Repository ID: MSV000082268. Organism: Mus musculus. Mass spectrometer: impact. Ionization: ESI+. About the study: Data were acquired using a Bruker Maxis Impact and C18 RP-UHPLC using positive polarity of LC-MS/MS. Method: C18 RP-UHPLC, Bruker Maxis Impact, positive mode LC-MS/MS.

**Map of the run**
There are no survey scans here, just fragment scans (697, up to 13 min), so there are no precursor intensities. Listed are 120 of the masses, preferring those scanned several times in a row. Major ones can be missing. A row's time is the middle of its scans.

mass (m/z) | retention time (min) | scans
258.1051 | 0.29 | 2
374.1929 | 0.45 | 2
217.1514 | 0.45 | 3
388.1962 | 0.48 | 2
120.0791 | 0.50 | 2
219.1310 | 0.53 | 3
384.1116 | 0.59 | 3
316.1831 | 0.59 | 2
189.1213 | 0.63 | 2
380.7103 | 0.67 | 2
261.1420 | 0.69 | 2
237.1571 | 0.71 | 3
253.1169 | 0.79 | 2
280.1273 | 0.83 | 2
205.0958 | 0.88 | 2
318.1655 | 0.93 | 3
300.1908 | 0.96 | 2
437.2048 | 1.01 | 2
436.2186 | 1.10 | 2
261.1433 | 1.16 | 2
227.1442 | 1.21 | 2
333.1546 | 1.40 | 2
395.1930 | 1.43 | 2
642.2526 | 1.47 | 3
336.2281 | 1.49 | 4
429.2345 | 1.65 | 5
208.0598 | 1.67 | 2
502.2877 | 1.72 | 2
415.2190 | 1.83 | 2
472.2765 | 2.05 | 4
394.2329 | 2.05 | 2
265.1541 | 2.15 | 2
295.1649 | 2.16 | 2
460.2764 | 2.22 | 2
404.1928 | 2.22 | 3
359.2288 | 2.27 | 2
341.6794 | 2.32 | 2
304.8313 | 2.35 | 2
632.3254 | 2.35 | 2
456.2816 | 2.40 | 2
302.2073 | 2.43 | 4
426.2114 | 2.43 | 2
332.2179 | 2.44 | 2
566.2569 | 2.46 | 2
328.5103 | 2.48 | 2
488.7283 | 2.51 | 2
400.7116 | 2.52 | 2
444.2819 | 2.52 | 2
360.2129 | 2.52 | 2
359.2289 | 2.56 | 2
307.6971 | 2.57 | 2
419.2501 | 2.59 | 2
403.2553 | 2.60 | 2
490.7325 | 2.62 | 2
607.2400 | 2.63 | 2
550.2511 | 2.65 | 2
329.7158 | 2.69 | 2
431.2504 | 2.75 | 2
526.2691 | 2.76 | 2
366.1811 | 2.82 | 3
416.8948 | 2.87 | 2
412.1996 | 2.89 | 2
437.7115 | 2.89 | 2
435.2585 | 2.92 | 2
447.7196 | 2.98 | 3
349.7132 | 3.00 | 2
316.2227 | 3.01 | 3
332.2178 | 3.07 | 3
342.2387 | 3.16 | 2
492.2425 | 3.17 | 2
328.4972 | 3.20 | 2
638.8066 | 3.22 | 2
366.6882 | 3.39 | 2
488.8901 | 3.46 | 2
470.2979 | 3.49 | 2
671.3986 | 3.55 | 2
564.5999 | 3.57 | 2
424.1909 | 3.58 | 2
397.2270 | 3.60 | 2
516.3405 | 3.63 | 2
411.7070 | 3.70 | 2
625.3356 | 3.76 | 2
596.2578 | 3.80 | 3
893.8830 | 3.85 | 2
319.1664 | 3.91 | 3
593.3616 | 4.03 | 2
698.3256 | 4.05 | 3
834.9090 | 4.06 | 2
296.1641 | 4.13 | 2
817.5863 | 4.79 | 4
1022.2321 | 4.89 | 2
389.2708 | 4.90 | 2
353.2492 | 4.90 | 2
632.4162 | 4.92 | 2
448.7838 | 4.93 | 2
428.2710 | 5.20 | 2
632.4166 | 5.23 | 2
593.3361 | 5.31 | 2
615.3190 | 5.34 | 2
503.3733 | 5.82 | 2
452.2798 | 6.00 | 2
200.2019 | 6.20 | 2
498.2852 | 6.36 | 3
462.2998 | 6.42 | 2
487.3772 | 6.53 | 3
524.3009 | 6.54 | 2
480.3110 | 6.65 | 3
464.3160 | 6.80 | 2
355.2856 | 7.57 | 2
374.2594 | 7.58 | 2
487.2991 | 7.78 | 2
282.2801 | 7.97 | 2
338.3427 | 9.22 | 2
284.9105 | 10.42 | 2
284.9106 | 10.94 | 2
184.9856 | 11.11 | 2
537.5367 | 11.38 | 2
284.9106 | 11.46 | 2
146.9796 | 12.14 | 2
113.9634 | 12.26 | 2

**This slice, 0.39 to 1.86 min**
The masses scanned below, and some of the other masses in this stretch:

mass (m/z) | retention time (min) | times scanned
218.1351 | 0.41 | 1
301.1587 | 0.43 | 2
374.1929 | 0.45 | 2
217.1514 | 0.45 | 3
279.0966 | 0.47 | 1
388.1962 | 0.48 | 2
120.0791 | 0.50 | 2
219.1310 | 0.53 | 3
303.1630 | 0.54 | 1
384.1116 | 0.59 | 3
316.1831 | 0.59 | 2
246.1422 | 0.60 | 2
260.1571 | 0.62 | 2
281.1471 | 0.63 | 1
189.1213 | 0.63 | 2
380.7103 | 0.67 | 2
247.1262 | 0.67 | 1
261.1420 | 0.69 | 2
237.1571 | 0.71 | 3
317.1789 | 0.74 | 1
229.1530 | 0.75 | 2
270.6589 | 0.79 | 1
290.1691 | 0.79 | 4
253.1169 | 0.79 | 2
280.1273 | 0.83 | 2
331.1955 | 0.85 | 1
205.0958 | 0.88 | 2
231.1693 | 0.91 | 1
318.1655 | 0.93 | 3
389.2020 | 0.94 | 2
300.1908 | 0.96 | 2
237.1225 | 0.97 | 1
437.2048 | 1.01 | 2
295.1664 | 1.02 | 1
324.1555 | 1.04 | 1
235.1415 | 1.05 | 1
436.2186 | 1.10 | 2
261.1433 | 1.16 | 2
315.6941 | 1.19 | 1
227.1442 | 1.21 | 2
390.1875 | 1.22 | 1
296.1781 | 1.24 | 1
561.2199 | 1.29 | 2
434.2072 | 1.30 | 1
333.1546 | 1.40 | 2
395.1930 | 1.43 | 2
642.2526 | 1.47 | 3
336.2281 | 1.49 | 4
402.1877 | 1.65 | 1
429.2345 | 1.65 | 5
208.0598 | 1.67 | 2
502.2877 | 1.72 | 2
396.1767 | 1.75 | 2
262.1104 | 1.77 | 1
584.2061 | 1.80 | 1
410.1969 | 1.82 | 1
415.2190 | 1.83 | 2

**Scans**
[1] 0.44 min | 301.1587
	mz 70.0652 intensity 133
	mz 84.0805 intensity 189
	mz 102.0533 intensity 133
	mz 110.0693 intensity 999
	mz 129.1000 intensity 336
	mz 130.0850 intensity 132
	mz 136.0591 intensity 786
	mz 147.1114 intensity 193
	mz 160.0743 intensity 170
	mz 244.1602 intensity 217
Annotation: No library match. No formula scored well. Fragments with one fitting formula: 84.0805 C5H10N+, 70.0652 C4H8N+. Commonly read as 84.0805 (lysine or pipecolate immonium), though other structures fit.

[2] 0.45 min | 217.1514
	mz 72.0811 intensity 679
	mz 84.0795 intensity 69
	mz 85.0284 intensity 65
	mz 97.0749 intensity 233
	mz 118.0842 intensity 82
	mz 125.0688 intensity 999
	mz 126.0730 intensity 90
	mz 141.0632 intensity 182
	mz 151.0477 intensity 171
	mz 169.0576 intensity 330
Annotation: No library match. No formula scored well.

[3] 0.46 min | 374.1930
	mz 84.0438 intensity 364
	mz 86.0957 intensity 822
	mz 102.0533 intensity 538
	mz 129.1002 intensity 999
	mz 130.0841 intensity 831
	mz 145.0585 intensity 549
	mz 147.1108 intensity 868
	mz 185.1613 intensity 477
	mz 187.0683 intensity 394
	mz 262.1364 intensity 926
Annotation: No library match. No formula scored well. Fragments with one fitting formula: 84.0438 C4H6NO+. Commonly read as 84.0438 (glutamate or glutamine fragment), though other structures fit.

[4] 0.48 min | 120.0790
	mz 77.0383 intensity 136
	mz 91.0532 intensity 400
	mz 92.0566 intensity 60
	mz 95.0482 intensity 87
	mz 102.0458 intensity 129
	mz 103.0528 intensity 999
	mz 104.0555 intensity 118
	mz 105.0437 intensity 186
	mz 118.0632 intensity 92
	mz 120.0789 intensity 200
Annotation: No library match. No formula scored well. Mass differences fit NH3 to 103.0528. Fragments with one fitting formula: 77.0383 C6H5+.

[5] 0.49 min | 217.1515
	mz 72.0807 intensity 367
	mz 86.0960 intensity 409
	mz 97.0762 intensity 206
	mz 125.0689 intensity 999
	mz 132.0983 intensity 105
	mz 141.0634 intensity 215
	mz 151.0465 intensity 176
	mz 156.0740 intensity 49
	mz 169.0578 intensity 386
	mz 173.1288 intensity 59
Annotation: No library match. No formula scored well.

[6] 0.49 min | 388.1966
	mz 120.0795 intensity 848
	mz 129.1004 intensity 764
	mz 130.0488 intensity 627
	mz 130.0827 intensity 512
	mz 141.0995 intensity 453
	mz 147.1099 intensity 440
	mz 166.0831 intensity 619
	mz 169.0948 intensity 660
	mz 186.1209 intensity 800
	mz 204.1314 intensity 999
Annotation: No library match. No formula scored well.

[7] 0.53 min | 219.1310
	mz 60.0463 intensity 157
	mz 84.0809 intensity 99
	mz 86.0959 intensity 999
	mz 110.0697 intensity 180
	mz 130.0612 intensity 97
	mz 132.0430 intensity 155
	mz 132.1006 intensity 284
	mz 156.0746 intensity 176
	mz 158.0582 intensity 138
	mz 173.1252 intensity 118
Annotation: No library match. No formula scored well. Mass differences fit CH2O2 to 173.1252.

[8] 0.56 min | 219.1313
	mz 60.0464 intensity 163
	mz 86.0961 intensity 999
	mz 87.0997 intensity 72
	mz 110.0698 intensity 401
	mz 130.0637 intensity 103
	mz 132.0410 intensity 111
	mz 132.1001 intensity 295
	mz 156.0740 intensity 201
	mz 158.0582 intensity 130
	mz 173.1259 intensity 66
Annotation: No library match. No formula scored well.

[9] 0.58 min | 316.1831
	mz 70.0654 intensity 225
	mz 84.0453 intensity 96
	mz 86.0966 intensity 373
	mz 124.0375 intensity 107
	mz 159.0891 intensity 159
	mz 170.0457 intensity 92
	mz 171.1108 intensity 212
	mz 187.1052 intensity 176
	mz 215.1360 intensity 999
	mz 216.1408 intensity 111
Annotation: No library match. No formula scored well. Fragments with one fitting formula: 86.0966 C5H12N+, 70.0654 C4H8N+. Commonly read as 86.0966 (leucine or isoleucine immonium), 70.0654 (proline immonium), though other structures fit.

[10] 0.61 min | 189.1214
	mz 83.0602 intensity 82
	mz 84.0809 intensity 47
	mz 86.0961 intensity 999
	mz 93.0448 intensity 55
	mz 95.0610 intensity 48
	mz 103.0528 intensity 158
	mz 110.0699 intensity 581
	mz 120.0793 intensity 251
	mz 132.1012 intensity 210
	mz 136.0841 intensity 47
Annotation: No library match. No formula scored well. Fragments with one fitting formula: 86.0961 C5H12N+, 83.0602 C4H7N2+. Commonly read as 86.0961 (leucine or isoleucine immonium), though other structures fit.

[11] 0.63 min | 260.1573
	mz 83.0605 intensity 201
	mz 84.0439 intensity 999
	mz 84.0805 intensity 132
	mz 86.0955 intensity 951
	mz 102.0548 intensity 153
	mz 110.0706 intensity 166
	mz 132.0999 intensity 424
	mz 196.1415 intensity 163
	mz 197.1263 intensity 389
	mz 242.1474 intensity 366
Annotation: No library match. No formula scored well.

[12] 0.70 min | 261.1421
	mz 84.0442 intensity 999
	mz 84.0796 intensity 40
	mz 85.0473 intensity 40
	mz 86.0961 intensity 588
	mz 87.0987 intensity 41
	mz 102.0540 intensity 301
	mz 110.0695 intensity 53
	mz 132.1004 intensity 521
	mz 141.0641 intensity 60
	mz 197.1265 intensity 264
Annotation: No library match. No formula scored well. Fragments with one fitting formula: 86.0961 C5H12N+. Commonly read as 86.0961 (leucine or isoleucine immonium), though other structures fit.

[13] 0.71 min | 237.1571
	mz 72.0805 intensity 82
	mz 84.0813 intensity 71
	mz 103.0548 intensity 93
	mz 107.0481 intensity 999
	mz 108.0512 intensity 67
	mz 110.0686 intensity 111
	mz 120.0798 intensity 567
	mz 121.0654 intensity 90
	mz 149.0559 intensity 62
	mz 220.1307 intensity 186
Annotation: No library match. No formula scored well. Mass differences fit NH3 to 220.1307. Fragments with one fitting formula: 84.0813 C5H10N+, 72.0805 C4H10N+.

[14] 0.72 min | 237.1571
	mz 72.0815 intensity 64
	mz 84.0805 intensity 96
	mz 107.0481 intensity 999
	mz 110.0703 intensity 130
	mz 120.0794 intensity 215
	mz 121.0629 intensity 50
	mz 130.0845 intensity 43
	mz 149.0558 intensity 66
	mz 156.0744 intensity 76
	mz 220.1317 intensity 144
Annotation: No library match. Tentative formulas, best first: C8H21N4O4+ 0.84. If right, neutral C8H20N4O4, [M+H]+. Assuming C8H21N4O4+: assigned product ions: 149.0558 C4H9N2O4+, 84.0805 C5H10N+, 72.0815 C4H10N+.

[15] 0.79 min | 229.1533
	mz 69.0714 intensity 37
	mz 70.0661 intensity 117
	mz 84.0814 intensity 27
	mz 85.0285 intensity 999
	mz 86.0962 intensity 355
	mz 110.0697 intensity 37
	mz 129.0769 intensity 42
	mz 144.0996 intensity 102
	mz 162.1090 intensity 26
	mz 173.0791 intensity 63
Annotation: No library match. No formula scored well. Fragments with one fitting formula: 86.0962 C5H12N+, 85.0285 C4H5O2+. Commonly read as 86.0962 (leucine or isoleucine immonium), though other structures fit.

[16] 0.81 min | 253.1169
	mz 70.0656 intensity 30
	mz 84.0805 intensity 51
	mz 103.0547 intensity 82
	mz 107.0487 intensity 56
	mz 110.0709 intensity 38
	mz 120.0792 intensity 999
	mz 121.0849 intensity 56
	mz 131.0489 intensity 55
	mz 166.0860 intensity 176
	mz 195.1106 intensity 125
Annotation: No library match. No formula scored well. Fragments with one fitting formula: 103.0547 C8H7+, 84.0805 C5H10N+.

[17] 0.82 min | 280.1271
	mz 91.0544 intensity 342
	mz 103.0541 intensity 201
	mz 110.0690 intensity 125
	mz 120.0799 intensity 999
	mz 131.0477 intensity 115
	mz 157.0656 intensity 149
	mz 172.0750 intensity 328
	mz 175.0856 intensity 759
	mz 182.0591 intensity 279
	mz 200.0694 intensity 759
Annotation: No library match. No formula scored well. Fragments with one fitting formula: 91.0544 C7H7+. Commonly read as 91.0544 (benzyl or tropylium), though other structures fit.

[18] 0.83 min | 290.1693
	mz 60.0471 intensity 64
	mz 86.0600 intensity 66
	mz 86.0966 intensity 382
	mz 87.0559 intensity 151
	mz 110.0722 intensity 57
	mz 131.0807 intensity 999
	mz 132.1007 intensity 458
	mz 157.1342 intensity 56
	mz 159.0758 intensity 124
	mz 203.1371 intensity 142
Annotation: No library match. No formula scored well. Fragments with one fitting formula: 87.0559 C3H7N2O+, 86.0966 C5H12N+, 86.0600 C4H8NO+. Commonly read as 86.0966 (leucine or isoleucine immonium), though other structures fit.

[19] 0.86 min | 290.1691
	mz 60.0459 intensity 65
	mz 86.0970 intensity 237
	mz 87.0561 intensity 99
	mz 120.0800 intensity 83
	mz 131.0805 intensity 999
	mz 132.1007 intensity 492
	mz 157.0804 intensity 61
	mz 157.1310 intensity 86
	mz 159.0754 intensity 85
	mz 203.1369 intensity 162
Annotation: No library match. No formula scored well. Fragments with one fitting formula: 86.0970 C5H12N+. Commonly read as 86.0970 (leucine or isoleucine immonium), though other structures fit.

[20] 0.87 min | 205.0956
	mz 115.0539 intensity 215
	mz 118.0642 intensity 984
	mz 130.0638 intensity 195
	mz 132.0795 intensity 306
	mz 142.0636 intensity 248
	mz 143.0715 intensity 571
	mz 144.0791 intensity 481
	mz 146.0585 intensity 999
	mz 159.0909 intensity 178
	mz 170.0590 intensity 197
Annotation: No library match. No formula scored well. Mass differences fit C2H5NO2 to 130.0638. Fragments with one fitting formula: 115.0539 C9H7+.

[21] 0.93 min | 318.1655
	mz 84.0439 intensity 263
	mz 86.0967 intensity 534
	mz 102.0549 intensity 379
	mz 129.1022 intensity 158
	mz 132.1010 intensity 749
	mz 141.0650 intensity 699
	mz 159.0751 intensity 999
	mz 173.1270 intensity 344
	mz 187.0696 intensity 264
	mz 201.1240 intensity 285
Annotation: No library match. No formula scored well. Fragments with one fitting formula: 129.1022 C6H13N2O+, 102.0549 C4H8NO2+, 86.0967 C5H12N+, 84.0439 C4H6NO+. Commonly read as 86.0967 (leucine or isoleucine immonium), 84.0439 (glutamate or glutamine fragment), though other structures fit.

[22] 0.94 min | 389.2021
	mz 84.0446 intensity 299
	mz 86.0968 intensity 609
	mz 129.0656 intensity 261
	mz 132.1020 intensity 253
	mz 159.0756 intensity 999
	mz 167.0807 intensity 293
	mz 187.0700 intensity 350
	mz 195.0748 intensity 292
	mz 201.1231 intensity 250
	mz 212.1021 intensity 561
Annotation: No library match. No formula scored well. Fragments with one fitting formula: 132.1020 C6H14NO2+, 129.0656 C5H9N2O2+, 86.0968 C5H12N+, 84.0446 C4H6NO+. Commonly read as 86.0968 (leucine or isoleucine immonium), 84.0446 (glutamate or glutamine fragment), though other structures fit.

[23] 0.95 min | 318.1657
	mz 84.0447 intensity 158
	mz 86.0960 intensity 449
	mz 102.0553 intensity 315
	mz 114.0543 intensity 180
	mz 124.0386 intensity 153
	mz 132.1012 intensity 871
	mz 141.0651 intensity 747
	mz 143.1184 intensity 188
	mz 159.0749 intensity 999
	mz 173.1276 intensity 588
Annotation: Ion formula probably C13H24N3O6+. A better scan would help confirm this. Confidence 0.69.
Fragment ions: 84.0447 C4H6NO+ | 86.0960 C5H12N+ | 102.0553 C4H8NO2+ | 114.0543 C5H8NO2+ | 124.0386 C6H6NO2+ (loss of C7H18N2O4) | 132.1012 C6H14NO2+ (loss of C7H10N2O4) | 141.0651 C6H9N2O2+ (loss of C7H15NO4) | 143.1184 C7H15N2O+ (loss of C6H9NO5)

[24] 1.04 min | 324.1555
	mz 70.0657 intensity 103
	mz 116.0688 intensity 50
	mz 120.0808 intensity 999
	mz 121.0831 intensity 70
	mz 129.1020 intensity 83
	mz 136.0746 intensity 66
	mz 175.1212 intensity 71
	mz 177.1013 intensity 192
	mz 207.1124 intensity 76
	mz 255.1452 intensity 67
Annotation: C15H22N3O5+; most likely C15H21N3O5 as [M+H]+. No structure assigned. Confidence 0.92.
Fragment ions: 70.0657 C4H8N+ | 129.1020 C6H13N2O+ (loss of C9H9NO4) | 207.1124 C11H15N2O2+ (loss of C4H7NO3)
Candidates for C15H21N3O5 [M+H]+, with the chance of each: Gly-Phe-Thr, CC(O)C(NC(=O)C(Cc1ccccc1)NC(=O)CN)C(=O)O (0.07) | Phe-Gly-Thr, CC(O)C(NC(=O)CNC(=O)C(N)Cc1ccccc1)C(=O)O (0.05) | other (0.88)

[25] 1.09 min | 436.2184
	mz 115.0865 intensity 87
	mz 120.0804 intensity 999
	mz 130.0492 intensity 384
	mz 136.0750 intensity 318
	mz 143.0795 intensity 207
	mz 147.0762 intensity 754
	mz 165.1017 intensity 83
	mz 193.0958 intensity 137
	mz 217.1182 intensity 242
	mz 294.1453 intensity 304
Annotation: C20H30N5O6+; most likely C20H29N5O6 as [M+H]+. No structure assigned. Confidence 0.94.
Fragment ions: 115.0865 C5H11N2O+ | 130.0492 C5H8NO3+ | 136.0750 C8H10NO+ | 147.0762 C5H11N2O3+ | 165.1017 C9H13N2O+ | 193.0958 C8H11N5O+• | 217.1182 C9H17N2O4+ | 294.1453 C14H20N3O4+ (loss of C6H10N2O2)
Candidates for C20H29N5O6 [M+H]+, with the chance of each: CC(N)C(=O)NC(C)C(=O)NC(Cc1ccccc1)C(=O)NC(CCC(N)=O)C(=O)O (in silico) (0.14) | other (0.86)

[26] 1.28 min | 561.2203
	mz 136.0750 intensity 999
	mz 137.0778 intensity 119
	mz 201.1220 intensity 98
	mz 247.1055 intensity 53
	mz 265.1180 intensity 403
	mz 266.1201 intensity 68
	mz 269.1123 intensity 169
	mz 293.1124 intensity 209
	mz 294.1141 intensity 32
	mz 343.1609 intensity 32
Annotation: C26H33N4O10+; most likely C26H32N4O10 as [M+H]+. No structure assigned. Confidence 0.95.
Fragment ions: 136.0750 C8H10NO+ | 265.1180 C13H17N2O4+ | 269.1123 C12H17N2O5+ | 293.1124 C14H17N2O5+
Candidates for C26H32N4O10 [M+H]+, with the chance of each: NC(Cc1ccc(O)cc1)C(=O)NC(CCC(=O)O)C(=O)NC(Cc1ccc(O)cc1)C(=O)NC(CO)C(=O)O (in silico) (0.20) | other (0.80)

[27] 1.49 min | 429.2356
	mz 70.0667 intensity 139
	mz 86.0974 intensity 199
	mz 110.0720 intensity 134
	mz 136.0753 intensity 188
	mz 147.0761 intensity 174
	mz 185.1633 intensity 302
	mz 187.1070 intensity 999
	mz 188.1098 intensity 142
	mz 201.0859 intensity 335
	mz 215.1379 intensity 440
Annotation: Ion formula probably C19H33N4O7+. Another ion of the same compound would help confirm this. Confidence 0.68.
Fragment ions: 86.0974 C5H12N+ | 110.0720 C5H8N3+ | 136.0753 C8H10NO+ | 147.0761 C5H11N2O3+ | 187.1070 C8H15N2O3+

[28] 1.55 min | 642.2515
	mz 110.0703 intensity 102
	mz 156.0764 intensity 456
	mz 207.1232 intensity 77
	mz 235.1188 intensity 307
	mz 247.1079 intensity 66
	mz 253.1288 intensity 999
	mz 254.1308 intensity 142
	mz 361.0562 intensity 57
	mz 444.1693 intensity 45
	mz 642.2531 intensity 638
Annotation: C29H36N7O10+; most likely C29H35N7O10 as [M+H]+. No structure assigned. Confidence 0.98.
Fragment ions: 156.0764 C6H10N3O2+ | 207.1232 C9H19O5+ | 247.1079 C13H15N2O3+ | 642.2531 precursor
Candidates for C29H35N7O10 [M+H]+, with the chance of each: O=C(O)CC(NC(=O)C(Cc1ccc(O)cc1)NC(=O)C1CCC(=O)N1)C(=O)N1CCCC1C(=O)NC(Cc1cnc[nH]1)C(=O)O (in silico) (0.22) | other (0.78)

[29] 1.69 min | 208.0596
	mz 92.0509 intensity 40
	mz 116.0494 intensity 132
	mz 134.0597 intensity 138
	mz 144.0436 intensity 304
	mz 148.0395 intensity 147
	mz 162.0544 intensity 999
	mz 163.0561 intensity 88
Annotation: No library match. No formula scored well. Mass differences fit CH2O2 to 162.0544, CH2O2 + H2O to 144.0436. Fragments with one fitting formula: 116.0494 C8H6N+.

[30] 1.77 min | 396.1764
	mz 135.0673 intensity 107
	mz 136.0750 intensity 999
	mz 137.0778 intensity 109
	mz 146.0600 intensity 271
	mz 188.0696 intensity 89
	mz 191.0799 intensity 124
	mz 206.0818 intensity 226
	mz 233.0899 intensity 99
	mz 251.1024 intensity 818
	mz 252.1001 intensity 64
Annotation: [M+H]+ of C18H25N3O7; a weak lead is Asp-Tyr-Val, CC(C)C(NC(=O)C(Cc1ccc(O)cc1)NC(=O)C(N)CC(=O)O)C(=O)O or something close to it. Confidence 0.68.
Fragment ions: 135.0673 C8H9NO+• | 136.0750 C8H10NO+ | 146.0600 C9H8NO+ | 206.0818 C11H12NO3+ (loss of C7H14N2O4) | 251.1024 C12H15N2O4+ (loss of C6H11NO3)

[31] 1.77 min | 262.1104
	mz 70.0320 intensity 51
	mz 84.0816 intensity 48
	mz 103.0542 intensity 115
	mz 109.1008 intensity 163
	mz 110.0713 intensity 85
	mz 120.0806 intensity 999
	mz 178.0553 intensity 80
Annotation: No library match. No formula scored well. Fragments with one fitting formula: 110.0713 C5H8N3+, 109.1008 C8H13+, 103.0542 C8H7+.

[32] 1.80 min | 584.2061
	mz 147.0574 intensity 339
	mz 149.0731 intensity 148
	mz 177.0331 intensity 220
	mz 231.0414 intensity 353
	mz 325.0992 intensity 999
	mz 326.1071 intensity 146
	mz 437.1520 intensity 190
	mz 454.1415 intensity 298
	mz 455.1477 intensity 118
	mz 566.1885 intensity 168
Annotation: Ion formula probably C21H38N5O10S2+. Confidence 0.52.

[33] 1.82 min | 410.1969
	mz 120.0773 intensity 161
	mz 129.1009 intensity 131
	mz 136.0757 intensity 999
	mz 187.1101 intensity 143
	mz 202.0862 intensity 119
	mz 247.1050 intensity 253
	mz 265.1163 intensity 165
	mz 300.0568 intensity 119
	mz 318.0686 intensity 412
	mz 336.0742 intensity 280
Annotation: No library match. No formula scored well. Fragments with one fitting formula: 136.0757 C8H10NO+. Commonly read as 136.0757 (tyrosine immonium), though other structures fit.

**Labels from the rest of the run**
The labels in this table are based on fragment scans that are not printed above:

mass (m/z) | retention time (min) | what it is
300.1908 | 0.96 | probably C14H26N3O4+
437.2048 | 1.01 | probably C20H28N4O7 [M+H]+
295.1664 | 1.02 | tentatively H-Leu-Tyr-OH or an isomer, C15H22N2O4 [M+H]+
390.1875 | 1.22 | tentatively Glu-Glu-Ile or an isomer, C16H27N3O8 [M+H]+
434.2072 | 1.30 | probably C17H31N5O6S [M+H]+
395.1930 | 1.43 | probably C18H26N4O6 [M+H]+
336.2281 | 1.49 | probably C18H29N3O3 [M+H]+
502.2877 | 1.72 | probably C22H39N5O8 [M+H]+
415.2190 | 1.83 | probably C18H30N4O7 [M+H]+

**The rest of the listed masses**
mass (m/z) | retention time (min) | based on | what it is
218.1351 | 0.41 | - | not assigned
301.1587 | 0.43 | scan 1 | not assigned
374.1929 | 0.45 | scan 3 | not assigned
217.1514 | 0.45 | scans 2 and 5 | not assigned
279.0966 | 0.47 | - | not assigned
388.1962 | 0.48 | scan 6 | not assigned
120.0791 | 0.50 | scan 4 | not assigned
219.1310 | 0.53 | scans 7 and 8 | not assigned
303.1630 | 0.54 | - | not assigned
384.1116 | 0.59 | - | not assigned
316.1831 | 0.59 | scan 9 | not assigned
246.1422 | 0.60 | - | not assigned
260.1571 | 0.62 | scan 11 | not assigned
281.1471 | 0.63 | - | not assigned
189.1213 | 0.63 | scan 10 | not assigned
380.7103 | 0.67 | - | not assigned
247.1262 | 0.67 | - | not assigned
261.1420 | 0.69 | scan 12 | not assigned
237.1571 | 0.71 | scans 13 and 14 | not assigned
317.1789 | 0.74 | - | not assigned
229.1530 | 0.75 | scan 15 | not assigned
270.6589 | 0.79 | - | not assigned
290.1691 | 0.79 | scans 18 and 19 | not assigned
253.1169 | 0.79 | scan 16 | not assigned
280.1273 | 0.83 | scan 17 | not assigned
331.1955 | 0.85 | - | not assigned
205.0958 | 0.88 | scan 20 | not assigned
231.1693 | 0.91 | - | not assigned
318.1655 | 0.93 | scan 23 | tentatively C13H24N3O6+
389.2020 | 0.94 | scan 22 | not assigned
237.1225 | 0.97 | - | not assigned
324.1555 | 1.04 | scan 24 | probably C15H21N3O5 [M+H]+
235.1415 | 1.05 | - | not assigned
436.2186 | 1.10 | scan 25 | probably C20H29N5O6 [M+H]+
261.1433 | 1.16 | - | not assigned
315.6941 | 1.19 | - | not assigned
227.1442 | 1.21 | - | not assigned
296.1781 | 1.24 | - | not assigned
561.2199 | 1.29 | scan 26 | probably C26H32N4O10 [M+H]+
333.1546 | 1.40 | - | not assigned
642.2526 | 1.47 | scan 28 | probably C29H35N7O10 [M+H]+
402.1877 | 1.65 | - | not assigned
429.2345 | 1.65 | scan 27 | tentatively C19H33N4O7+
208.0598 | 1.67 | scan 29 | not assigned
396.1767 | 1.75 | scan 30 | tentatively Asp-Tyr-Val or an isomer, C18H25N3O7 [M+H]+
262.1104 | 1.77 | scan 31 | not assigned
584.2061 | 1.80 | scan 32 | tentatively C21H38N5O10S2+
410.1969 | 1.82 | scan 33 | not assigned